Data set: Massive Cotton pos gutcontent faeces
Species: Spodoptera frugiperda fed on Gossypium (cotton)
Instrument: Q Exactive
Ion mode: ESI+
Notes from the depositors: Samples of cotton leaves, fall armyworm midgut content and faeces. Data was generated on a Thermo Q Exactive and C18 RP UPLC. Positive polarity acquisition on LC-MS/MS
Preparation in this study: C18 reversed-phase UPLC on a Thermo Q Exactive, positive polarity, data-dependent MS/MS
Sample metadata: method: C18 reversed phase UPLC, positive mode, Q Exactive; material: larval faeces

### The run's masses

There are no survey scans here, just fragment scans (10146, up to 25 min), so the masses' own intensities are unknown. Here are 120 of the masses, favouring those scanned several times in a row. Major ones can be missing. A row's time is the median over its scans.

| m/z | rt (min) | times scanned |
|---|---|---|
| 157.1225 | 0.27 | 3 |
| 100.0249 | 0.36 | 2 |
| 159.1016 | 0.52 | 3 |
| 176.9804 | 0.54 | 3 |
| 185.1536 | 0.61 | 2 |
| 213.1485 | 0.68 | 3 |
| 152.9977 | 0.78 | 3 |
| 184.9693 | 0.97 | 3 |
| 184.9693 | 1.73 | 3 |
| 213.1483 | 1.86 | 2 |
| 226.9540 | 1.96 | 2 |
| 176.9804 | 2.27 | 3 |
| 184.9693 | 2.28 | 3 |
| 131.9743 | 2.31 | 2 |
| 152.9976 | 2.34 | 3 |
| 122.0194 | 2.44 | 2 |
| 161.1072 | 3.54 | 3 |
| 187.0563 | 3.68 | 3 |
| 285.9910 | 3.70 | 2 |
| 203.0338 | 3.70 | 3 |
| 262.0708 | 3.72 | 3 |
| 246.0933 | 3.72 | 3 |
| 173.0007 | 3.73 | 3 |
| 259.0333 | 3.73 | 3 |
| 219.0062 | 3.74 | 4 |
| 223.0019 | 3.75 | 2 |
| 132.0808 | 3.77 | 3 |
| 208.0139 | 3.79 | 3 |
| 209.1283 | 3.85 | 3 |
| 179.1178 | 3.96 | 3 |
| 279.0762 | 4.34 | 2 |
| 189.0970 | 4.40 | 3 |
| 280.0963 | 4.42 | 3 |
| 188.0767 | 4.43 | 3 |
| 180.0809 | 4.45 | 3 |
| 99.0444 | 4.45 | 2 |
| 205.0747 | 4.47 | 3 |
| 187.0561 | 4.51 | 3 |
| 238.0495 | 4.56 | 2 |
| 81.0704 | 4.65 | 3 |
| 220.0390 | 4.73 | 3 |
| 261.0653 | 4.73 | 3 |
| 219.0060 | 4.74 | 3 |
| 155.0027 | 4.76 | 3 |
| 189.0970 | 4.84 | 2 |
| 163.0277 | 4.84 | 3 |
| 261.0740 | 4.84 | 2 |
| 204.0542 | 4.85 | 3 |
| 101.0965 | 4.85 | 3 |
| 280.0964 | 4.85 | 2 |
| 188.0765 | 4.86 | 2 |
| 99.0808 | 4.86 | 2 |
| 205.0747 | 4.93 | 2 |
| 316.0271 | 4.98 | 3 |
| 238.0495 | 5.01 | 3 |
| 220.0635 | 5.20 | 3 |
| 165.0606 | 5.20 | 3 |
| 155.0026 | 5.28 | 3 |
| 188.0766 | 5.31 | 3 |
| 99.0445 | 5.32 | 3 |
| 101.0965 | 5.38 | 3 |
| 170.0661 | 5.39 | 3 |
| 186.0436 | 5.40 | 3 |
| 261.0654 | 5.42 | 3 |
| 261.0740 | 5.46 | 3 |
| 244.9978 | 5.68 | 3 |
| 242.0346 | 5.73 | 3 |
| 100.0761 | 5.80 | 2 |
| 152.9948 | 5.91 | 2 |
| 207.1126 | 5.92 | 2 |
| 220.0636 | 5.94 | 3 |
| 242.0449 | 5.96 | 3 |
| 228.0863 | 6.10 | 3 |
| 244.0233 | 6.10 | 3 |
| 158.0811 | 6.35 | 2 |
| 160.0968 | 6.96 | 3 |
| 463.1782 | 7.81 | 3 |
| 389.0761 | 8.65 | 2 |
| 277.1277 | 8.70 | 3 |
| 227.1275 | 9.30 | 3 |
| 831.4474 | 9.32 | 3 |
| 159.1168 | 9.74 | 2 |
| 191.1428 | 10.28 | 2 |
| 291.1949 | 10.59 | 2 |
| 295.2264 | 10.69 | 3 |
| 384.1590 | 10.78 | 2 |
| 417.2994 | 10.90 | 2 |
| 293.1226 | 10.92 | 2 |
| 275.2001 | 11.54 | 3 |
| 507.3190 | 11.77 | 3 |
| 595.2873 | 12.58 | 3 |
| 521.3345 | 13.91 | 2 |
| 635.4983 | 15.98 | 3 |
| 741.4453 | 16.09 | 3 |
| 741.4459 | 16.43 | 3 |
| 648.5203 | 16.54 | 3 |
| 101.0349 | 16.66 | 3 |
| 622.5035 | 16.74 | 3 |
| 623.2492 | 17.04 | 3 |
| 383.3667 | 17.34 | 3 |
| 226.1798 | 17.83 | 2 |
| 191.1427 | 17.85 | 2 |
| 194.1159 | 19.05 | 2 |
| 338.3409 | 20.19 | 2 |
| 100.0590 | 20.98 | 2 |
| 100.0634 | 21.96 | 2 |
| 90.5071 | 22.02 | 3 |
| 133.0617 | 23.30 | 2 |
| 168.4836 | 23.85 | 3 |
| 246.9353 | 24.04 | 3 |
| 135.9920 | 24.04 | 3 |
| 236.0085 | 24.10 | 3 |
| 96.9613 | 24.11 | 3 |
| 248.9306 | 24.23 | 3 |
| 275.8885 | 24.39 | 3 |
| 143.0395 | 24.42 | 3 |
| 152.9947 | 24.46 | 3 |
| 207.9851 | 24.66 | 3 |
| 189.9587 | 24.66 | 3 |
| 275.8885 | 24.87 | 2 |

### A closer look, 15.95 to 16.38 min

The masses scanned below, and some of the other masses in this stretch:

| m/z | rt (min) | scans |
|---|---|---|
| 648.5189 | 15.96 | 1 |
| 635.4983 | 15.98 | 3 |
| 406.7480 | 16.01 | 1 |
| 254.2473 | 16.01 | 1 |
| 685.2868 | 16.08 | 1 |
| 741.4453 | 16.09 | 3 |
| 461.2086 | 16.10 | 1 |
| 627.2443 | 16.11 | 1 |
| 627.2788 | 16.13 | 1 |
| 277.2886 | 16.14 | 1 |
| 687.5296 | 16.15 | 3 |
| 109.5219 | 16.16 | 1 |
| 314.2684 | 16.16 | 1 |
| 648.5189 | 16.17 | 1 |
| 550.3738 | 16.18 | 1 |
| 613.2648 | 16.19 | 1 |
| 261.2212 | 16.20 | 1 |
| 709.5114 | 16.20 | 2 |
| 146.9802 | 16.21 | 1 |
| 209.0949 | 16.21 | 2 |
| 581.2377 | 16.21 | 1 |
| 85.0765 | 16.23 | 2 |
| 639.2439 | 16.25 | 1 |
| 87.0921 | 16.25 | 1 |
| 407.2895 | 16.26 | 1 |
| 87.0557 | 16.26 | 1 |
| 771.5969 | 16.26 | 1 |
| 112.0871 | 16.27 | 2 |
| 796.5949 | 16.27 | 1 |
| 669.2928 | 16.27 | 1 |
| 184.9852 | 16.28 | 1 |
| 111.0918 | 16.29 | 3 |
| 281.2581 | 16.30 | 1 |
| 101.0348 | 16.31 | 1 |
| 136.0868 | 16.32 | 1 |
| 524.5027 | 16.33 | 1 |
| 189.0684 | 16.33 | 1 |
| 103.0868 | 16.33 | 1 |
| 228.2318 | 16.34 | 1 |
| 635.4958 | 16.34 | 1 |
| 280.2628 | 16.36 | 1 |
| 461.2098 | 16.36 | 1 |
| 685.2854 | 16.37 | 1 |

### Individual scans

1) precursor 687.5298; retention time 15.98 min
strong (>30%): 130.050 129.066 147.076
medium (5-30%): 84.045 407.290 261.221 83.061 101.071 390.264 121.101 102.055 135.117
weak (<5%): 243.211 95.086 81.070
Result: Tentatively CCCCCC=CCC=CCCCCCCCC(=O)OC(C)CCCC=CCC=CCCCCCCCC(=O)NC(CCC(N)=O)C(=O)O or a related isomer (C41H70N2O6, [M+H]+). Likely class: Carboxylic acids and derivatives.
Candidates for C41H70N2O6 [M+H]+, with the chance of each: CCCCCC=CCC=CCCCCCCCC(=O)OC(C)CCCC=CCC=CCCCCCCCC(=O)NC(CCC(N)=O)C(=O)O (42%); CCCCCC=CCC=CCCCCCCCC(=O)OC(C=CCC=CCCCCC)CCCCCCC(=O)NC(CCC(N)=O)C(=O)O (in silico) (4%); none of these (54%)
Peak assignments: 81.070 = C6H9+; 83.061 = C4H7N2+; 84.045 = C4H6NO+; 95.086 = C7H11+; 101.071 = C4H9N2O+; 102.055 = C4H8NO2+; 121.101 = C9H13+; 129.066 = C5H9N2O2+; 130.050 = C5H8NO3+; 135.117 = C10H15+; 147.076 = C5H11N2O3+; 243.211 = C18H27+; 261.221 = C18H29O+; 390.264 = C23H36NO4+; 407.290 = C23H39N2O4+

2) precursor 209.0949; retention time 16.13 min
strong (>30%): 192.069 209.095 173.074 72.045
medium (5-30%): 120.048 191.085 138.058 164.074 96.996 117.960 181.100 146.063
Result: Tentative composition C7H17N2O3S+. The call may need more than this one scan.
Peak assignments: 72.045 = C3H6NO+ loss of C4H11NO2S; 96.996 = CH5O3S+ loss of C6H12N2; 120.048 = C4H10NOS+ loss of C3H7NO2; 138.058 = C4H12NO2S+ loss of C3H5NO; 146.063 = C6H12NOS+ loss of CH5NO2; 164.074 = C6H14NO2S+ loss of CH3NO; 173.074 = C7H13N2OS+ loss of 2 H2O; 181.100 = C6H17N2O2S+ loss of CO; 191.085 = C7H15N2O2S+ loss of H2O; 192.069 = C7H14NO3S+ loss of NH3; 209.095 = C7H17N2O3S+ (precursor)

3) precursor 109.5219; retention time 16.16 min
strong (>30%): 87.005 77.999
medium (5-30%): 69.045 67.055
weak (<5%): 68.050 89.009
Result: No formula scored well. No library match.

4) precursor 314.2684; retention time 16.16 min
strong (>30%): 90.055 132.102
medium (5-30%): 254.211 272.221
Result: C18H36NO3+; most likely C18H35NO3 as [M+H]+. No structure assigned. Likely class: Carboxylic acids and derivatives.
Peak assignments: 90.055 = C3H8NO2+; 132.102 = C6H14NO2+ loss of C12H22O

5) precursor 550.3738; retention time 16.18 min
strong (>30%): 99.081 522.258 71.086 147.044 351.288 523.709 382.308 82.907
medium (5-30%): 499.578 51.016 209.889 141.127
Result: By mass alone: 99.081 C6H11O+, 71.086 C5H11+. No formula scored well. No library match.

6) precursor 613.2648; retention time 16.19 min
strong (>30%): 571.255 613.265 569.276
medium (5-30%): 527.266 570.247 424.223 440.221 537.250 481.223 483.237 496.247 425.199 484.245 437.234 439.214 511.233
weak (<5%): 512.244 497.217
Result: Precursor loses C2H2O to 571.255, CO2 to 569.276, C3H2O3 to 527.266. Tentative formulas, best first: C34H37N4O7+, score 0.08. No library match.

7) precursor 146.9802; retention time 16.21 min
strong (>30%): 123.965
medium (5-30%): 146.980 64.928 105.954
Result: Likely magnesium adduct ion: MgC2H4N2O2Cl+.

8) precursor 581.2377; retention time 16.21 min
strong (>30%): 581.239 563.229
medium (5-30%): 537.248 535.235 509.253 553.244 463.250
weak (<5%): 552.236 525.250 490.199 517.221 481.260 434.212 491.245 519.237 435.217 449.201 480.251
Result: C33H33N4O6+; most likely C33H32N4O6 as [M+H]+. No structure assigned. Likely class: Tetrapyrroles and derivatives.
Candidates for C33H32N4O6 [M+H]+, with the chance of each: CCC1=C(C)c2cc3nc(cc4[nH]c(c5c6[nH]c(cc1n2)c(C)c6C(=O)OC5=O)C(CCC(=O)O)C4C)C(C)=C3C(C)=O (14%); none of these (86%)
Peak assignments: 434.212 = C30H28NO2+ loss of C3H5N3O4; 463.250 = C30H31N4O+ loss of C3H2O5; 481.260 = C30H33N4O2+ loss of C3O4; 490.199 = C27H28N3O6+ loss of C6H5N; 491.245 = C31H31N4O2+ loss of C2H2O4; 517.221 = C29H31N3O6+•; 525.250 = C31H33N4O4+ loss of C2O2; 535.235 = C32H31N4O4+ loss of CH2O2; 552.236 = C32H32N4O5+•; 553.244 = C32H33N4O5+ loss of CO; 563.229 = C33H31N4O5+ loss of H2O; 581.239 = C33H33N4O6+ (precursor)

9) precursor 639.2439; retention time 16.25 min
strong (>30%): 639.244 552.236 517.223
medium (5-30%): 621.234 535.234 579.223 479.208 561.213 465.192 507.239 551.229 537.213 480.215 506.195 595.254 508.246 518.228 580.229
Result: C35H35N4O8+; most likely C35H34N4O8 as [M+H]+. No structure assigned. Likely class: Tetrapyrroles and derivatives.
Peak assignments: 506.195 = C27H28N3O7+ loss of C8H7NO; 508.246 = C31H32N4O3+•; 537.213 = C31H29N4O5+ loss of C4H6O3; 551.229 = C32H31N4O5+ loss of C3H4O3; 561.213 = C33H29N4O5+ loss of C2H6O3; 579.223 = C33H31N4O6+ loss of C2H4O2; 621.234 = C35H33N4O7+ loss of H2O; 639.244 = C35H35N4O8+ (precursor)

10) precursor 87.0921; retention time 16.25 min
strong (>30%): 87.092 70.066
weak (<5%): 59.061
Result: C4H11N2+; most likely C4H10N2 as [M+H]+. No structure assigned.
Peak assignments: 59.061 = C2H7N2+ loss of C2H4; 70.066 = C4H8N+ loss of NH3; 87.092 = C4H11N2+ (precursor)

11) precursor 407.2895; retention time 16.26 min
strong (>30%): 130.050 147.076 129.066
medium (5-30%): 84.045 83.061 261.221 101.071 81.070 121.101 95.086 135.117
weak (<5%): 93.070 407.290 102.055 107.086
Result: C23H38N2O4, seen as [M+H]+: FA 18:3 amide of glutamine. Double-bond position and branching are not determined. Belongs to N-acyl amide.
Peak assignments: 81.070 = C6H9+; 83.061 = C4H7N2+; 84.045 = C4H6NO+; 93.070 = C7H9+; 95.086 = C7H11+; 101.071 = C4H9N2O+; 102.055 = C4H8NO2+; 107.086 = C8H11+; 121.101 = C9H13+; 129.066 = C5H9N2O2+; 130.050 = C5H8NO3+; 135.117 = C10H15+; 147.076 = C5H11N2O3+; 261.221 = C18H29O+ loss of C5H10N2O3; 407.290 = C23H39N2O4+ (precursor)

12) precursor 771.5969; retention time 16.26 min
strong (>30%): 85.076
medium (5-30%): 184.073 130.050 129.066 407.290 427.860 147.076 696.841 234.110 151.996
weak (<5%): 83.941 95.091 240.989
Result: By mass alone: 147.076 C5H11N2O3+, 130.050 C5H8NO3+, 129.066 C5H9N2O2+, 85.076 C4H9N2+. No formula scored well. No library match.

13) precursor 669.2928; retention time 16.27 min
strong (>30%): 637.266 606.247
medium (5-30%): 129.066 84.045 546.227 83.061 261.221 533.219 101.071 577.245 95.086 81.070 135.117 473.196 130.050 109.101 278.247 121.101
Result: C37H41N4O8+; most likely C37H40N4O8 as [M+H]+. No structure assigned. Likely class: Tetrapyrroles and derivatives. A better scan would help confirm this.
Peak assignments: 81.070 = C6H9+; 83.061 = C4H7N2+; 84.045 = C4H6NO+; 95.086 = C7H11+; 101.071 = C4H9N2O+; 109.101 = C8H13+; 121.101 = C9H13+; 129.066 = C5H9N2O2+; 130.050 = C5H8NO3+; 135.117 = C10H15+; 261.221 = C18H29O+; 473.196 = C29H29O6+ loss of C8H12N4O2; 577.245 = C34H33N4O5+ loss of C3H8O3; 606.247 = C35H34N4O6+•; 637.266 = C36H37N4O7+ loss of CH4O

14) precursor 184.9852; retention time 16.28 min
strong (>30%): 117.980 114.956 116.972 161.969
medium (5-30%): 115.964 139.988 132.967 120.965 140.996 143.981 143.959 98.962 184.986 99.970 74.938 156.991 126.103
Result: Reads as inorganic or metal-containing ion.

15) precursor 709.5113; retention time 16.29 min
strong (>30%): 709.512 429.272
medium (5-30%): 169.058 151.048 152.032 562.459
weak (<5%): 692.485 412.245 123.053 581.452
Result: C41H70N2NaO6+; most likely C41H70N2O6 as [M+Na]+. No structure assigned. Likely class: Carboxylic acids and derivatives.
Candidates for C41H70N2O6 [M+Na]+, with the chance of each: CCCCCC=CCC=CCCCCCCCC(=O)OC(C)CCCC=CCC=CCCCCCCCC(=O)NC(CCC(N)=O)C(=O)O (11%); CCCCCC=CCC=CCCCCCCCC(=O)OC(C=CCC=CCCCCC)CCCCCCC(=O)NC(CCC(N)=O)C(=O)O (in silico) (4%); none of these (85%)
Peak assignments: 123.053 = C4H8N2NaO+; 151.048 = C5H8N2NaO2+; 152.032 = C5H7NNaO3+; 169.058 = C5H10N2NaO3+; 412.245 = C23H35NNaO4+; 429.272 = C23H38N2NaO4+; 562.459 = C36H61NNaO2+ loss of C5H9NO4; 692.485 = C41H67NNaO6+ loss of NH3; 709.512 = C41H70N2NaO6+ (precursor)

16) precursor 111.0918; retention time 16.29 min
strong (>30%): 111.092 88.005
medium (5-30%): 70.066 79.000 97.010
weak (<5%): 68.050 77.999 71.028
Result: Ion formula C6H11N2+; adduct and structure open. A better scan would help confirm this.

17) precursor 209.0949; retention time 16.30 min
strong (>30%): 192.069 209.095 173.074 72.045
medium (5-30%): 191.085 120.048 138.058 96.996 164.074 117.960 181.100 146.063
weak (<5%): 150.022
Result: Tentative composition C7H17N2O3S+. The call may need more than this one scan.
Peak assignments: 72.045 = C3H6NO+ loss of C4H11NO2S; 96.996 = CH5O3S+ loss of C6H12N2; 120.048 = C4H10NOS+ loss of C3H7NO2; 138.058 = C4H12NO2S+ loss of C3H5NO; 146.063 = C6H12NOS+ loss of CH5NO2; 150.022 = C4H8NO3S+ loss of C3H9N; 164.074 = C6H14NO2S+ loss of CH3NO; 173.074 = C7H13N2OS+ loss of 2 H2O; 181.100 = C6H17N2O2S+ loss of CO; 191.085 = C7H15N2O2S+ loss of H2O; 192.069 = C7H14NO3S+ loss of NH3; 209.095 = C7H17N2O3S+ (precursor)

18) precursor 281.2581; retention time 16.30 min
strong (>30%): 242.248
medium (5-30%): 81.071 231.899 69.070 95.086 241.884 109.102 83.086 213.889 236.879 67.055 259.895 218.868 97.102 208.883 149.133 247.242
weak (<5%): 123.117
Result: Tentative composition C17H33N2O+.
Peak assignments: 67.055 = C5H7+; 69.070 = C5H9+; 81.071 = C6H9+; 83.086 = C6H11+ loss of C11H22N2O; 95.086 = C7H11+ loss of C10H22N2O; 97.102 = C7H13+ loss of C10H20N2O; 109.102 = C8H13+ loss of C9H20N2O; 123.117 = C9H15+ loss of C8H18N2O; 149.133 = C11H17+ loss of C6H16N2O; 242.248 = C15H32NO+ loss of C2HN

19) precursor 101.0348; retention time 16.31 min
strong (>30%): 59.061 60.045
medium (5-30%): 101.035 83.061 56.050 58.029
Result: Tentative composition C3H5N2O2+. Some main peaks are unassigned, so the spectrum may be mixed.

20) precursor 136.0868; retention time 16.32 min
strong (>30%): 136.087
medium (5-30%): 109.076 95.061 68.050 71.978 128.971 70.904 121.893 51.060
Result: Ion formula C7H10N3+; adduct and structure open. A better scan would help confirm this.
Peak assignments: 68.050 = C4H6N+ loss of C3H4N2; 95.061 = C5H7N2+ loss of C2H3N; 109.076 = C6H9N2+ loss of HCN; 136.087 = C7H10N3+ (precursor)

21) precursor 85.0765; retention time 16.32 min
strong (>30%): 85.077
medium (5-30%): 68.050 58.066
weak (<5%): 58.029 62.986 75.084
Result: Precursor loses NH3 to 68.050, HCN to 58.066. By mass alone: 68.050 C4H6N+, 58.066 C3H8N+. No formula scored well. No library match.

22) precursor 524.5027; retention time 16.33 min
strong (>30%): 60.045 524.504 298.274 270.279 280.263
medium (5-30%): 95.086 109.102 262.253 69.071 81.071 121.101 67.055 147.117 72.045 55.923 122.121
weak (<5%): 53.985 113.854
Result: Ion formula C33H66NO3+; adduct and structure open. Likely class: Sphingolipids.
Peak assignments: 60.045 = C2H6NO+; 67.055 = C5H7+; 69.071 = C5H9+; 72.045 = C3H6NO+; 81.071 = C6H9+; 95.086 = C7H11+; 109.102 = C8H13+; 121.101 = C9H13+; 147.117 = C11H15+; 262.253 = C18H32N+; 270.279 = C17H36NO+; 280.263 = C18H34NO+; 298.274 = C18H36NO2+; 524.504 = C33H66NO3+ (precursor)

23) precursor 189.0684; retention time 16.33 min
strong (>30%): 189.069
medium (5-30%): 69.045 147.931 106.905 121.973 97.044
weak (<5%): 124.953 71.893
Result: Tentative composition C7H13N2O2S+. A better scan would help confirm this.

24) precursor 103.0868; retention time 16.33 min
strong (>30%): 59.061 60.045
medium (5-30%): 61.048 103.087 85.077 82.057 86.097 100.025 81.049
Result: C4H11N2O+; most likely C4H10N2O as [M+H]+. No structure assigned.
Candidates for C4H10N2O [M+H]+, with the chance of each: 2,5-dimethyl-1,3,4-oxadiazolidine, CC1NNC(C)O1 (9%); 3,5-dimethyl-1,2,4-oxadiazolidine, CC1NOC(C)N1 (3%); none of these (88%)
Peak assignments: 59.061 = C2H7N2+ loss of C2H4O; 60.045 = C2H6NO+ loss of C2H5N; 85.077 = C4H9N2+ loss of H2O; 103.087 = C4H11N2O+ (precursor)

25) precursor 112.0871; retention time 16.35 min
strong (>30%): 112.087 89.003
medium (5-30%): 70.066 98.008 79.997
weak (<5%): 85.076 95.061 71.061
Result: C5H10N3+; most likely C5H9N3 as [M+H]+. No structure assigned.

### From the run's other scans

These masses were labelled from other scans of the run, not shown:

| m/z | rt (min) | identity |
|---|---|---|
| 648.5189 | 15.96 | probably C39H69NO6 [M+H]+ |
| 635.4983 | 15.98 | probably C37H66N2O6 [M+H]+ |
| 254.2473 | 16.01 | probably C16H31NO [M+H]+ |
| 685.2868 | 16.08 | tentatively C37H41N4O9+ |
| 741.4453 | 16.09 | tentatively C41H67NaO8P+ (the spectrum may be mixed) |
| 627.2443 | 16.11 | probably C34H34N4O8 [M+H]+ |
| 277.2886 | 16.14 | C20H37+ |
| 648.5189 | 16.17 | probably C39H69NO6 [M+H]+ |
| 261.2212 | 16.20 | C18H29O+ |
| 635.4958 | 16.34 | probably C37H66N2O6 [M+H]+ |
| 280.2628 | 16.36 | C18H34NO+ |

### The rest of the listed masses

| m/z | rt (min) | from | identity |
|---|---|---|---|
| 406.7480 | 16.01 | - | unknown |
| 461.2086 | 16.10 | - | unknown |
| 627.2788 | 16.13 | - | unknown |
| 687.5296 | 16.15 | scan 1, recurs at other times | tentatively CCCCCC=CCC=CCCCCCCCC(=O)OC(C)CCCC=CCC=CCCCCCCCC(=O)NC(CCC(N)=O)C(=O)O or an isomer, C41H70N2O6 [M+H]+ (perhaps background, or a peak's tail) |
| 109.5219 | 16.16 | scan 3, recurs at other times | unknown (perhaps background, or a peak's tail) |
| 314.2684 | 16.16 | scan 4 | probably C18H35NO3 [M+H]+ |
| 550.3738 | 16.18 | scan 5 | unknown |
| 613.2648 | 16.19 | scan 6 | unknown |
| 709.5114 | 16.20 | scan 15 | probably C41H70N2O6 [M+Na]+ |
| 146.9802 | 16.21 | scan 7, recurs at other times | probably a magnesium adduct ion (perhaps background, or a peak's tail) |
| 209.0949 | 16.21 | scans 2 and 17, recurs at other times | tentatively C7H17N2O3S+ (perhaps background, or a peak's tail) |
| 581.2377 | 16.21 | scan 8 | probably C33H32N4O6 [M+H]+ |
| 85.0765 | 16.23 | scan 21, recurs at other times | unknown (perhaps background, or a peak's tail) |
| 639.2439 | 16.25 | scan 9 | probably C35H34N4O8 [M+H]+ |
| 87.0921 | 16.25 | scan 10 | probably C4H10N2 [M+H]+ |
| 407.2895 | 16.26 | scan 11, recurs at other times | putatively FA 18:3 amide of glutamine, C23H38N2O4 [M+H]+ (perhaps background, or a peak's tail) |
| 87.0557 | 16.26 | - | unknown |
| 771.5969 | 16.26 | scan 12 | unknown |
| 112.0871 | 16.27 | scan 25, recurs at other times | probably C5H9N3 [M+H]+ (perhaps background, or a peak's tail) |
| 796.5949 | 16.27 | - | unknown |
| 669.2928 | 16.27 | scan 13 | probably C37H40N4O8 [M+H]+ |
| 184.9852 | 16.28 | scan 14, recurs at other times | probably an inorganic or metal-containing ion (perhaps background, or a peak's tail) |
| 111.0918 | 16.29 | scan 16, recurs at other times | probably C6H11N2+ (perhaps background, or a peak's tail) |
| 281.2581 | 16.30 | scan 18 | tentatively C17H33N2O+ |
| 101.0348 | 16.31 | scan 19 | tentatively C3H5N2O2+ (the spectrum may be mixed) |
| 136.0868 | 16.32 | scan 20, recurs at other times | probably C7H10N3+ (perhaps background, or a peak's tail) |
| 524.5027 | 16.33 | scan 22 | C33H66NO3+ |
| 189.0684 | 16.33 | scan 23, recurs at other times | tentatively C7H13N2O2S+ (perhaps background, or a peak's tail) |
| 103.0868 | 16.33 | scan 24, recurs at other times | probably C4H10N2O [M+H]+ (perhaps background, or a peak's tail) |
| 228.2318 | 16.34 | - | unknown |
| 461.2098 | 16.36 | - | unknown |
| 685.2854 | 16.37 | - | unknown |